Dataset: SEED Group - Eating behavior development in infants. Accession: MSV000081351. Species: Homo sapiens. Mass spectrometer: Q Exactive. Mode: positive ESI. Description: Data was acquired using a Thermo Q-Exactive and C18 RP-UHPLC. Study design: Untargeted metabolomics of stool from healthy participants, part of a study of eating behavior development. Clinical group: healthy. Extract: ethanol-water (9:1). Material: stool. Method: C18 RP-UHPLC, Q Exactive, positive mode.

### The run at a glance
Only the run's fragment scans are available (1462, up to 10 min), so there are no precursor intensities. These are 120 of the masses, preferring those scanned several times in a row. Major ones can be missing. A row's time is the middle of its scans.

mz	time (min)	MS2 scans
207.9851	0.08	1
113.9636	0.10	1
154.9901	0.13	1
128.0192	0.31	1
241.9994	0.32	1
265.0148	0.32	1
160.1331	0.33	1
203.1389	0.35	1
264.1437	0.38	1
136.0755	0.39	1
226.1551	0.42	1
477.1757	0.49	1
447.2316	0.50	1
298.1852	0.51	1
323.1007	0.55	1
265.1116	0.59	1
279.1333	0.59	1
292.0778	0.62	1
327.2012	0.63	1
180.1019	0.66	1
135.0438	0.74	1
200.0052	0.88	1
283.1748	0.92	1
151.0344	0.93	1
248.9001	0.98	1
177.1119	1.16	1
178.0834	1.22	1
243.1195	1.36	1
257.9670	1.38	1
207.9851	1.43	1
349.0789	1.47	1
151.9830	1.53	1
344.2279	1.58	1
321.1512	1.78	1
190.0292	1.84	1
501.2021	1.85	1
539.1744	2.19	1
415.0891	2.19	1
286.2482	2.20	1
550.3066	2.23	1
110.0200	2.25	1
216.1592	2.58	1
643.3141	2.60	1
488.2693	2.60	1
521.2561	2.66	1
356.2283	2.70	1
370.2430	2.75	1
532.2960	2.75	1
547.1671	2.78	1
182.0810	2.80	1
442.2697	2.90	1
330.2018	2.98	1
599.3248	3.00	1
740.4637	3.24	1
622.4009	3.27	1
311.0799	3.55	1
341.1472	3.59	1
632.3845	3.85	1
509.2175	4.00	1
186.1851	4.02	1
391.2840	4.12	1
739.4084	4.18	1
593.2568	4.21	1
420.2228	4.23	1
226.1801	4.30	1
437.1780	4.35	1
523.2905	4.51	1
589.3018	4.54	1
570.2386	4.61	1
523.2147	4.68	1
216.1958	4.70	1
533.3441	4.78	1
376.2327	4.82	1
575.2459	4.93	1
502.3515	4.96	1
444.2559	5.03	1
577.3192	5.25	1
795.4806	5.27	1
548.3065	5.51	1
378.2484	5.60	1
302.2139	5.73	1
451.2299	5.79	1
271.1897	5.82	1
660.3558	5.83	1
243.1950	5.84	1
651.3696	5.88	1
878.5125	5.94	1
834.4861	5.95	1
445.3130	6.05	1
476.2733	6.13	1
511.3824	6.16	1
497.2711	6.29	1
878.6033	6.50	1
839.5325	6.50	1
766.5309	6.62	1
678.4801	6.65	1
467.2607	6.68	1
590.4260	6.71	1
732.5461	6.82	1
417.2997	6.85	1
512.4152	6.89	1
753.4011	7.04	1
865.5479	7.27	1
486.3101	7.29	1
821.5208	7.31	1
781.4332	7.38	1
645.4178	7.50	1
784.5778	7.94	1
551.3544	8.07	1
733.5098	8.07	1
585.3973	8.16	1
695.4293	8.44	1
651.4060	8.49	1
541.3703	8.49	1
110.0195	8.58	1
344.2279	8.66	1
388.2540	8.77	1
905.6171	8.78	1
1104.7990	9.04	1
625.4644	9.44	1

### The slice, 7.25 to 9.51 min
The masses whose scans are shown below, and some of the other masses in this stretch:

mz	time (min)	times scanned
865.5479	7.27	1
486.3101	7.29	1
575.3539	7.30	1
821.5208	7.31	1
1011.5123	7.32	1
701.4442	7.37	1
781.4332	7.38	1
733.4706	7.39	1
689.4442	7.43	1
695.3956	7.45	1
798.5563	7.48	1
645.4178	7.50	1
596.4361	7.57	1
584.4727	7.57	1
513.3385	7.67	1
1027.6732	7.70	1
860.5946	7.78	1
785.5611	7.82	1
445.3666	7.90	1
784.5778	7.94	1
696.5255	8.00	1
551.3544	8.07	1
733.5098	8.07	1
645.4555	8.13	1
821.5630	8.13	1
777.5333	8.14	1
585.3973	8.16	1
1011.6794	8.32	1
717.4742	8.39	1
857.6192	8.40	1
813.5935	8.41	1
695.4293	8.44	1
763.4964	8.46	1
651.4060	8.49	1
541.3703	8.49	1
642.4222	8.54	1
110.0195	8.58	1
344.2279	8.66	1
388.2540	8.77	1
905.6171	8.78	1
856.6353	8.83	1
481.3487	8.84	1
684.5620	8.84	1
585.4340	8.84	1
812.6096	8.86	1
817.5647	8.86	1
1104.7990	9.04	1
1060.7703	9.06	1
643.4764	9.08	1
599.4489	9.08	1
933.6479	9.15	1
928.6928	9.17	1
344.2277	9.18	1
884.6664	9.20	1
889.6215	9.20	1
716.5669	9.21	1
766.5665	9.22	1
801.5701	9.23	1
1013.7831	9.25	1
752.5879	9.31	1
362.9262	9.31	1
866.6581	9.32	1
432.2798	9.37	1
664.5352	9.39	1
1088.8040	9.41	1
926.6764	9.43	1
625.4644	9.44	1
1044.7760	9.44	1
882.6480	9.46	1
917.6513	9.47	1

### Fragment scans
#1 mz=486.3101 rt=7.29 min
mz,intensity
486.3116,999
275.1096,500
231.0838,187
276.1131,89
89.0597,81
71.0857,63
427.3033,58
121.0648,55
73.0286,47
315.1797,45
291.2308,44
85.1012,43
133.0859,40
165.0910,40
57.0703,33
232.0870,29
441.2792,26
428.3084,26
Fragments with one fitting formula: 121.0648 C8H9O+, 89.0597 C4H9O2+, 85.1012 C6H13+, 73.0286 C3H5O2+, 71.0857 C5H11+, 57.0703 C4H9+. Often a marker: 89.0597 (polyethylene glycol unit); isomers are possible.

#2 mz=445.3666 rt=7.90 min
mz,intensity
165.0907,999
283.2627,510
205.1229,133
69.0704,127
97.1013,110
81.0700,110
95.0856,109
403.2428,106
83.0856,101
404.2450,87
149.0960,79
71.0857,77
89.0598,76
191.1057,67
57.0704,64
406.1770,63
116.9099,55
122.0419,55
Likely formula C29H48O3 ([M+H]+, ion C29H49O3+).
Peaks: 57.0704 C4H9+; 69.0704 C5H9+; 71.0857 C5H11+; 81.0700 C6H9+; 83.0856 C6H11+; 95.0856 C7H11+; 97.1013 C7H13+; 149.0960 C10H13O+; 165.0907 C10H13O2+; 191.1057 C12H15O2+; 205.1229 C13H17O2+; 283.2627 C18H35O2+
Ranked candidates for C29H48O3 [M+H]+: 13% Cc1c(C)c2c(c(C)c1O)CC(=O)C(C)(CCCC(C)CCCC(C)CCCC(C)C)O2; 3% Cc1c(C)c2c(c(C)c1O)CCC(C)(CCCC(C)CCCC(C)CCCC1(C)CO1)O2 (in silico); 84% not listed

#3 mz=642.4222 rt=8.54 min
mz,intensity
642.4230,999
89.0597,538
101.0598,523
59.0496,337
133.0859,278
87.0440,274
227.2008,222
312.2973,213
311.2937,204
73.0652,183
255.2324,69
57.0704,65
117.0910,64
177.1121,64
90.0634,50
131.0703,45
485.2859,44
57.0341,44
Fragments with one fitting formula: 131.0703 C6H11O3+, 117.0910 C6H13O2+, 101.0598 C5H9O2+, 89.0597 C4H9O2+, 87.0440 C4H7O2+, 73.0652 C4H9O+, 59.0496 C3H7O+, 57.0704 C4H9+. Often a marker: 89.0597 (polyethylene glycol unit); isomers are possible. Ranked ion formulas (unconfirmed): C34H60NO10+ 0.27.

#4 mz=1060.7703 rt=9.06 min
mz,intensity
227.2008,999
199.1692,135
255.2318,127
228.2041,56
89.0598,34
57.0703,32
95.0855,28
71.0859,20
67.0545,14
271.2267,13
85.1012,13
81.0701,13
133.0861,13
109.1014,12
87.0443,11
Likely formula C54H106O18 ([M+NH4]+, ion C54H110NO18+).
Peaks: 199.1692 C12H23O2+; 227.2008 C14H27O2+; 255.2318 C16H31O2+
Ranked candidates for C54H106O18 [M+NH4]+: 12% CCCCCCCCCCCC(=O)OCCOCCOCCOCCOCCOCCOCCOCCOCCOCCOCCOCCOCCOCCOCCOC(=O)CCCCCCCCCCC (in silico); 5% CCCCCCCCCCCCCC(=O)OCCOCCOCCOCCOCCOCCOCCOCCOCCOCCOCCOCCOCCOCCOCCOC(=O)CCCCCCCCC (in silico); 83% not listed

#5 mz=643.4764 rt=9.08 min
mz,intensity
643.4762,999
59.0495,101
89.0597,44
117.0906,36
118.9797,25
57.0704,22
Best ion formula, uncertain: C34H68NaO9+. This ion alone may not settle the call.
Peaks: 57.0704 C4H9+; 59.0495 C3H7O+; 117.0906 C6H13O2+; 643.4762 C34H68NaO9+ (precursor)

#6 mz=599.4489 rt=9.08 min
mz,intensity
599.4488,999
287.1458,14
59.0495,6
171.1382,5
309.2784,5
Best ion formula, uncertain: C32H64NaO8+. A better scan would help confirm this.
Peaks: 59.0495 C3H7O+; 171.1382 C10H19O2+; 287.1458 C12H24NaO6+; 309.2784 C20H37O2+; 599.4488 C32H64NaO8+ (precursor)

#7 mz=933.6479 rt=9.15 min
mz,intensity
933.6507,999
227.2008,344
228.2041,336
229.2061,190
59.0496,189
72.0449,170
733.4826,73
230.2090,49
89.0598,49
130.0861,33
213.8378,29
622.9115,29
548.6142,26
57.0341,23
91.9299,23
Tentatively CCCCCCCCCCCC(=O)OCCOCCOCCOCCOCCOCCOCCOCCOCCOCCOCCOCCOC(=O)CCCCCCCCCCC or a related isomer (C48H94O15, [M+Na]+).

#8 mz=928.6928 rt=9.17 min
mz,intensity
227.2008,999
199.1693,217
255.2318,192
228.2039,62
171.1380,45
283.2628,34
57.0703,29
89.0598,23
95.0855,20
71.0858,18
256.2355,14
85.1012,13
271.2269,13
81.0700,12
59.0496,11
Elutes with scan 7, and the two masses fit one molecule, C48H94O15, as [M+Na]+ there and [M+NH4]+ here. Tentatively CCCCCCCCCCCC(=O)OCCOCCOCCOCCOCCOCCOCCOCCOCCOCCOCCOCCOC(=O)CCCCCCCCCCC or a related isomer (C48H94O15, [M+NH4]+).
Peaks: 171.1380 C10H19O2+; 199.1693 C12H23O2+; 227.2008 C14H27O2+; 255.2318 C16H31O2+

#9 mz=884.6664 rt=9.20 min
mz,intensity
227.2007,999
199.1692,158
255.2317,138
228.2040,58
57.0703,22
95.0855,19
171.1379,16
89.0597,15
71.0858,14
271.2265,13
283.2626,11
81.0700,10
Likely formula C46H90O14 ([M+NH4]+, ion C46H94NO14+).
Peaks: 199.1692 C12H23O2+; 227.2007 C14H27O2+; 255.2317 C16H31O2+

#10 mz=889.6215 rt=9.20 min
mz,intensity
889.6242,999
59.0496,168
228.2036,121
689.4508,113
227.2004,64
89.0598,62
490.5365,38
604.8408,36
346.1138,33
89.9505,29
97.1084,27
Comes out with scan 9, and the two masses fit one molecule, C46H90O14, as [M+NH4]+ there and [M+Na]+ here. The ion is then C46H90NaO14+.

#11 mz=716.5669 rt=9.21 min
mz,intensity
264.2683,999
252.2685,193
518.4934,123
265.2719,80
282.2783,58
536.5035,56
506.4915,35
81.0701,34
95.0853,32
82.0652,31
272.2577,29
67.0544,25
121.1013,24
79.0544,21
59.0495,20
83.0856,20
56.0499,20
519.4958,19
Probably HexCer 34:1;O3, C40H77NO9, as [M+H]+.
Peaks: 252.2685 C17H34N+; 264.2683 C18H34N+; 282.2783 C18H36NO+; 518.4934 C34H64NO2+; 536.5035 C34H66NO3+

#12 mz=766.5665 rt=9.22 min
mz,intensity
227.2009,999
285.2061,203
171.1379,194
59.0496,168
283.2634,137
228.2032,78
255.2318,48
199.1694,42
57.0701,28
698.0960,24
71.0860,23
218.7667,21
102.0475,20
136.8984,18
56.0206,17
Fragments with one fitting formula: 171.1379 C10H19O2+, 59.0496 C3H7O+.

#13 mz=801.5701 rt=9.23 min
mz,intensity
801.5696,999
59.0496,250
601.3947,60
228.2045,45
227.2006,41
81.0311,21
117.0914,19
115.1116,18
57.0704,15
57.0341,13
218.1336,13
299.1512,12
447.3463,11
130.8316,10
Tentatively CCCCCCCCCCCCCCCC(=O)OCCOCCOCCOCCOCCOCCOCCOCCOCCOC(=O)CCCCCCC or a related isomer (C42H82O12, [M+Na]+). This ion alone may not settle the call.
Peaks: 57.0341 C3H5O+; 57.0704 C4H9+; 59.0496 C3H7O+; 81.0311 C3H6NaO+; 115.1116 C7H15O+; 117.0914 C6H13O2+; 227.2006 C14H27O2+; 801.5696 C42H82NaO12+ (precursor)

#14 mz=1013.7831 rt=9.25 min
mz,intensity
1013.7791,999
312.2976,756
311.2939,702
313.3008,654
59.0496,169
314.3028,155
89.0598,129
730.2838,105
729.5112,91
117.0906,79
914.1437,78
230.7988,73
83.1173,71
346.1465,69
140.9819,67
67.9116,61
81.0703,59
Fragments with one fitting formula: 89.0598 C4H9O2+, 81.0703 C6H9+, 59.0496 C3H7O+. Often a marker: 89.0598 (polyethylene glycol unit); isomers are possible.

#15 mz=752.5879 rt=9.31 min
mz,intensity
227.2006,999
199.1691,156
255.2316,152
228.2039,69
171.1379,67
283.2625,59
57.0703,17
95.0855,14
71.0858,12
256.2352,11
Tentatively CCCCCCCCCCCC(=O)OCCOCCOCCOCCOCCOCCOCCOCCOC(=O)CCCCCCCCCCC or a related isomer (C40H78O11, [M+NH4]+).
Peaks: 171.1379 C10H19O2+; 199.1691 C12H23O2+; 227.2006 C14H27O2+; 255.2316 C16H31O2+; 283.2625 C18H35O2+

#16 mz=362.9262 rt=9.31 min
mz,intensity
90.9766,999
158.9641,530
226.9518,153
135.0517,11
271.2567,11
Reads as salt cluster ion.

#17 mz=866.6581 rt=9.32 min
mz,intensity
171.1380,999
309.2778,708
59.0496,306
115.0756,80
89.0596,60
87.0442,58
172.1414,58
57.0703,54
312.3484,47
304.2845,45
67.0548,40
Fragments with one fitting formula: 171.1380 C10H19O2+, 115.0756 C6H11O2+, 89.0596 C4H9O2+, 87.0442 C4H7O2+, 59.0496 C3H7O+, 57.0703 C4H9+.

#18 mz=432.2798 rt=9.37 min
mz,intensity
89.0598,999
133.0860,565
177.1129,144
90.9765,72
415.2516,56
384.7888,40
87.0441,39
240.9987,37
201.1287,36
[M+NH4]+ of C18H38O10, probably Nonaethylene glycol, OCCOCCOCCOCCOCCOCCOCCOCCOCCO.
Peaks: 89.0598 C4H9O2+ from *CCOCCO; 177.1129 C8H17O4+ from *CCOCCOCCOCCO
Ranked candidates for C18H38O10 [M+NH4]+: 87% Nonaethylene glycol, OCCOCCOCCOCCOCCOCCOCCOCCOCCO; 13% not listed

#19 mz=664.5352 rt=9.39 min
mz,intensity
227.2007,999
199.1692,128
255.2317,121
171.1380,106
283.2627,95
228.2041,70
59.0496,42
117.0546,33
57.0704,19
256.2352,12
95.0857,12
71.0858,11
Tentatively CCCCCCCCCCCCCCCC(=O)OCCOCCOCCOCCOCCOCCOC(=O)CCCCCCC or a related isomer (C36H70O9, [M+NH4]+).
Peaks: 59.0496 C3H7O+; 171.1380 C10H19O2+; 199.1692 C12H23O2+; 227.2007 C14H27O2+; 255.2317 C16H31O2+; 283.2627 C18H35O2+
Ranked candidates for C36H70O9 [M+NH4]+: 29% CCCCCCCCCCCCCCCC(=O)OCCOCCOCCOCCOCCOCCOC(=O)CCCCCCC; 28% CCCCCCCCCCCC(=O)OCCOCCOCCOCCOCCOCCOC(=O)CCCCCCCCCCC; 4% CCCCCCCCCCCCCC(=O)OCCOCCOCCOCCOCCOCCOC(=O)CCCCCCCCC (in silico); 39% not listed

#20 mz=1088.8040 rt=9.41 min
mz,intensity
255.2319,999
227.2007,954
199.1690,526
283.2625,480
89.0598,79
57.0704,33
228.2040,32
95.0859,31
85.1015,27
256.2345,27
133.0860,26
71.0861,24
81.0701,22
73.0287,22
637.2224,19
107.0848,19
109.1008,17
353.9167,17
Best ion formula, uncertain: C56H114NO18+.
Peaks: 89.0598 C4H9O2+; 199.1690 C12H23O2+; 227.2007 C14H27O2+; 255.2319 C16H31O2+; 283.2625 C18H35O2+
Ranked candidates for C56H110O18 [M+NH4]+: 18% CCCCCCCCCCCCCC(=O)OCCOCCOCCOCCOCCOCCOCCOCCOCCOCCOCCOCCOCCOCCOCCOC(=O)CCCCCCCCCCC (in silico); 82% not listed

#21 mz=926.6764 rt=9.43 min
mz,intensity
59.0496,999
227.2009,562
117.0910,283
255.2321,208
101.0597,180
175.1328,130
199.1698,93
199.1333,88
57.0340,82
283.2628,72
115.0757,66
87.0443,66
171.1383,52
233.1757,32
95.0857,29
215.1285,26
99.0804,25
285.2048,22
Fragments with one fitting formula: 171.1383 C10H19O2+, 117.0910 C6H13O2+, 115.0757 C6H11O2+, 101.0597 C5H9O2+, 87.0443 C4H7O2+, 59.0496 C3H7O+, 57.0340 C3H5O+.

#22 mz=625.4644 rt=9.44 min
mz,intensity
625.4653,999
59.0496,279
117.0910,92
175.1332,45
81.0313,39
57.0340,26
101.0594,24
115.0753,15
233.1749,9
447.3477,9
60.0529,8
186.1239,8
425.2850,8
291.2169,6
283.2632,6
Tentatively CCCCCCCCCCCCCCCC(=O)OCCOCCOCCOCCOCCOC(=O)CCCCCCC or a related isomer (C34H66O8, [M+Na]+). This ion alone may not settle the call.
Peaks: 57.0340 C3H5O+; 59.0496 C3H7O+; 81.0313 C3H6NaO+; 101.0594 C5H9O2+; 115.0753 C6H11O2+; 117.0910 C6H13O2+; 175.1332 C9H19O3+; 625.4653 C34H66NaO8+ (precursor)

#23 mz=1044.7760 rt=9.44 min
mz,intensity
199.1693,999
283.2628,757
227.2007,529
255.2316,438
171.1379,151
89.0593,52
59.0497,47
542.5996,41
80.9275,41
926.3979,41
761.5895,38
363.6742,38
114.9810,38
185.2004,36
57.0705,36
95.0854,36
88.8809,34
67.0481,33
Fragments with one fitting formula: 171.1379 C10H19O2+, 89.0593 C4H9O2+.

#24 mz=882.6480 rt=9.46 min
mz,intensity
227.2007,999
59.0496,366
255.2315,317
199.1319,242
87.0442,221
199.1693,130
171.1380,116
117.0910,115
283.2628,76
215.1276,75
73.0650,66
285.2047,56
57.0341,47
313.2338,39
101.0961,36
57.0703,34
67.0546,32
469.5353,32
Fragments with one fitting formula: 171.1380 C10H19O2+, 117.0910 C6H13O2+, 87.0442 C4H7O2+, 73.0650 C4H9O+, 59.0496 C3H7O+.

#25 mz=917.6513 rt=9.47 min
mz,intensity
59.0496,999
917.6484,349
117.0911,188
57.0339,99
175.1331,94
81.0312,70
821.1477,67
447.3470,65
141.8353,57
Fragments with one fitting formula: 117.0911 C6H13O2+, 59.0496 C3H7O+, 57.0339 C3H5O+.

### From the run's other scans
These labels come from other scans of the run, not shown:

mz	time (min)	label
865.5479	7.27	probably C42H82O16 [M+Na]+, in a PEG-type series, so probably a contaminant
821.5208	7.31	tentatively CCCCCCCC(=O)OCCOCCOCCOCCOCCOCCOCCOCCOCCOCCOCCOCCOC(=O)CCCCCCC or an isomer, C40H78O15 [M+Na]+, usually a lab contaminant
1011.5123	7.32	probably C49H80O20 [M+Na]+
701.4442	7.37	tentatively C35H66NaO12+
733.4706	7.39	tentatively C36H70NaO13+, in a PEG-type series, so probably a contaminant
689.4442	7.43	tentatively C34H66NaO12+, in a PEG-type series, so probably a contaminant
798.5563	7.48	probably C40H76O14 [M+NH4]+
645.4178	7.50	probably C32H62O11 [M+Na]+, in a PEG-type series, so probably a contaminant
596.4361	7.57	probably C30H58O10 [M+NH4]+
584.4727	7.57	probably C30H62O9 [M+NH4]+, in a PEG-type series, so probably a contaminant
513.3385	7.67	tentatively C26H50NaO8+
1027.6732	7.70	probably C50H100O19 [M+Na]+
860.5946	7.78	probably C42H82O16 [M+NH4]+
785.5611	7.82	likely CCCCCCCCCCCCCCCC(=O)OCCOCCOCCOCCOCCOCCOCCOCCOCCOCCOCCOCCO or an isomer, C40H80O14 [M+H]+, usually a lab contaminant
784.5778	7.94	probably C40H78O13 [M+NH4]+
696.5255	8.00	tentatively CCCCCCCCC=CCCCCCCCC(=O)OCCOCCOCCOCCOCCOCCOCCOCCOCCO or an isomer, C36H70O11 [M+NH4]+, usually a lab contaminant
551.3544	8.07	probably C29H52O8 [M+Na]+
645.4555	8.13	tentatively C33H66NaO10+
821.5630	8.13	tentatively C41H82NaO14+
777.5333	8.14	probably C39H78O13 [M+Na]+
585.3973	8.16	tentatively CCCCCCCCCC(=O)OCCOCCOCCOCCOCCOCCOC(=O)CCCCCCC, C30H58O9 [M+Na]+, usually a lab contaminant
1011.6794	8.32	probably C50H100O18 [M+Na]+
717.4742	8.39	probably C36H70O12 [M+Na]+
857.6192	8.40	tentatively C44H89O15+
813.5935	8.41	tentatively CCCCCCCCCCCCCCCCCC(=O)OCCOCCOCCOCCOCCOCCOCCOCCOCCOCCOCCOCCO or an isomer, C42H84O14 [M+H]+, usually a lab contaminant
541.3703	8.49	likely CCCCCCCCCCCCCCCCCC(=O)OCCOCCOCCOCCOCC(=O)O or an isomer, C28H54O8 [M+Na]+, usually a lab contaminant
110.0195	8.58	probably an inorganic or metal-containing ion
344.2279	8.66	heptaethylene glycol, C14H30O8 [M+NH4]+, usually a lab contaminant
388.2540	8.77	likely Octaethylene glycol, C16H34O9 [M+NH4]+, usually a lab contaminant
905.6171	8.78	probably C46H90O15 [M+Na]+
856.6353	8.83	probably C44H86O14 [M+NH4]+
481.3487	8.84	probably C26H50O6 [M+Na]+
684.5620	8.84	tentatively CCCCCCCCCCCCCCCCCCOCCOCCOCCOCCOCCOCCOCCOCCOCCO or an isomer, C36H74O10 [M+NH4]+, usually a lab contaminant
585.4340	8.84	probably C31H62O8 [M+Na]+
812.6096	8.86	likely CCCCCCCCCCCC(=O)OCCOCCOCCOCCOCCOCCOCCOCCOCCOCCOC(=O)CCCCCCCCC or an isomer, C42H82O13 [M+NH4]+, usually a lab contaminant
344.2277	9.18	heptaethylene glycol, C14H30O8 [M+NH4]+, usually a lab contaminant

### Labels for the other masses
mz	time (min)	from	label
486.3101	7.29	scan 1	unlabelled
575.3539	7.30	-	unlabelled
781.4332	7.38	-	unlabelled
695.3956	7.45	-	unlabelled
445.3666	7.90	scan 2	probably C29H48O3 [M+H]+
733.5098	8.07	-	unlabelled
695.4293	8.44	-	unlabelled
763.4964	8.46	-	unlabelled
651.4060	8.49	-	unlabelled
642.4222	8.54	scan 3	unlabelled
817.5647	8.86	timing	probably [M+Na]+ of the molecule that gives 812.6096 (C42H82O13), usually a lab contaminant
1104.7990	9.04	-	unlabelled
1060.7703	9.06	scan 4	probably C54H106O18 [M+NH4]+
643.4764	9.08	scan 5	tentatively C34H68NaO9+
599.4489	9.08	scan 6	tentatively C32H64NaO8+
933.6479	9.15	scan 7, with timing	probably [M+Na]+ of the molecule that gives 928.6928 (C48H94O15), usually a lab contaminant
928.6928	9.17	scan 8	tentatively CCCCCCCCCCCC(=O)OCCOCCOCCOCCOCCOCCOCCOCCOCCOCCOCCOCCOC(=O)CCCCCCCCCCC or an isomer, C48H94O15 [M+NH4]+, usually a lab contaminant
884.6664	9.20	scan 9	probably C46H90O14 [M+NH4]+
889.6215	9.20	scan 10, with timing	probably [M+Na]+ of the molecule that gives 884.6664 (C46H90O14)
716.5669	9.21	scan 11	likely HexCer 34:1;O3, C40H77NO9 [M+H]+
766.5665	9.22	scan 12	unlabelled
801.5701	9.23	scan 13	tentatively CCCCCCCCCCCCCCCC(=O)OCCOCCOCCOCCOCCOCCOCCOCCOCCOC(=O)CCCCCCC or an isomer, C42H82O12 [M+Na]+, usually a lab contaminant
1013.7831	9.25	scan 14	unlabelled
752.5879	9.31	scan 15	tentatively CCCCCCCCCCCC(=O)OCCOCCOCCOCCOCCOCCOCCOCCOC(=O)CCCCCCCCCCC or an isomer, C40H78O11 [M+NH4]+, usually a lab contaminant
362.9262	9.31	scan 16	probably a salt cluster ion
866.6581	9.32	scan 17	unlabelled
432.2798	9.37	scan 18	likely Nonaethylene glycol, C18H38O10 [M+NH4]+, usually a lab contaminant
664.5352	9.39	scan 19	tentatively CCCCCCCCCCCCCCCC(=O)OCCOCCOCCOCCOCCOCCOC(=O)CCCCCCC or an isomer, C36H70O9 [M+NH4]+, usually a lab contaminant
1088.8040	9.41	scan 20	tentatively C56H114NO18+
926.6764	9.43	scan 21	unlabelled
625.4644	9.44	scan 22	tentatively CCCCCCCCCCCCCCCC(=O)OCCOCCOCCOCCOCCOC(=O)CCCCCCC or an isomer, C34H66O8 [M+Na]+, usually a lab contaminant
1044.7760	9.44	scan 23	unlabelled
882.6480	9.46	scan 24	unlabelled
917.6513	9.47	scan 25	unlabelled

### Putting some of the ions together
- At 8.86 min, 2 masses probably come from one molecule, likely CCCCCCCCCCCC(=O)OCCOCCOCCOCCOCCOCCOCCOCCOCCOCCOC(=O)CCCCCCCCC or an isomer (C42H82O13), usually a lab contaminant: 812.6096 [M+NH4]+ and 817.5647 [M+Na]+.
- At 9.17 min, 2 masses probably come from one molecule, tentatively CCCCCCCCCCCC(=O)OCCOCCOCCOCCOCCOCCOCCOCCOCCOCCOCCOCCOC(=O)CCCCCCCCCCC or an isomer (C48H94O15), usually a lab contaminant: 928.6928 [M+NH4]+ and 933.6479 [M+Na]+.
- At 9.20 min, 2 masses probably come from one molecule, C46H90O14: 884.6664 [M+NH4]+ and 889.6215 [M+Na]+.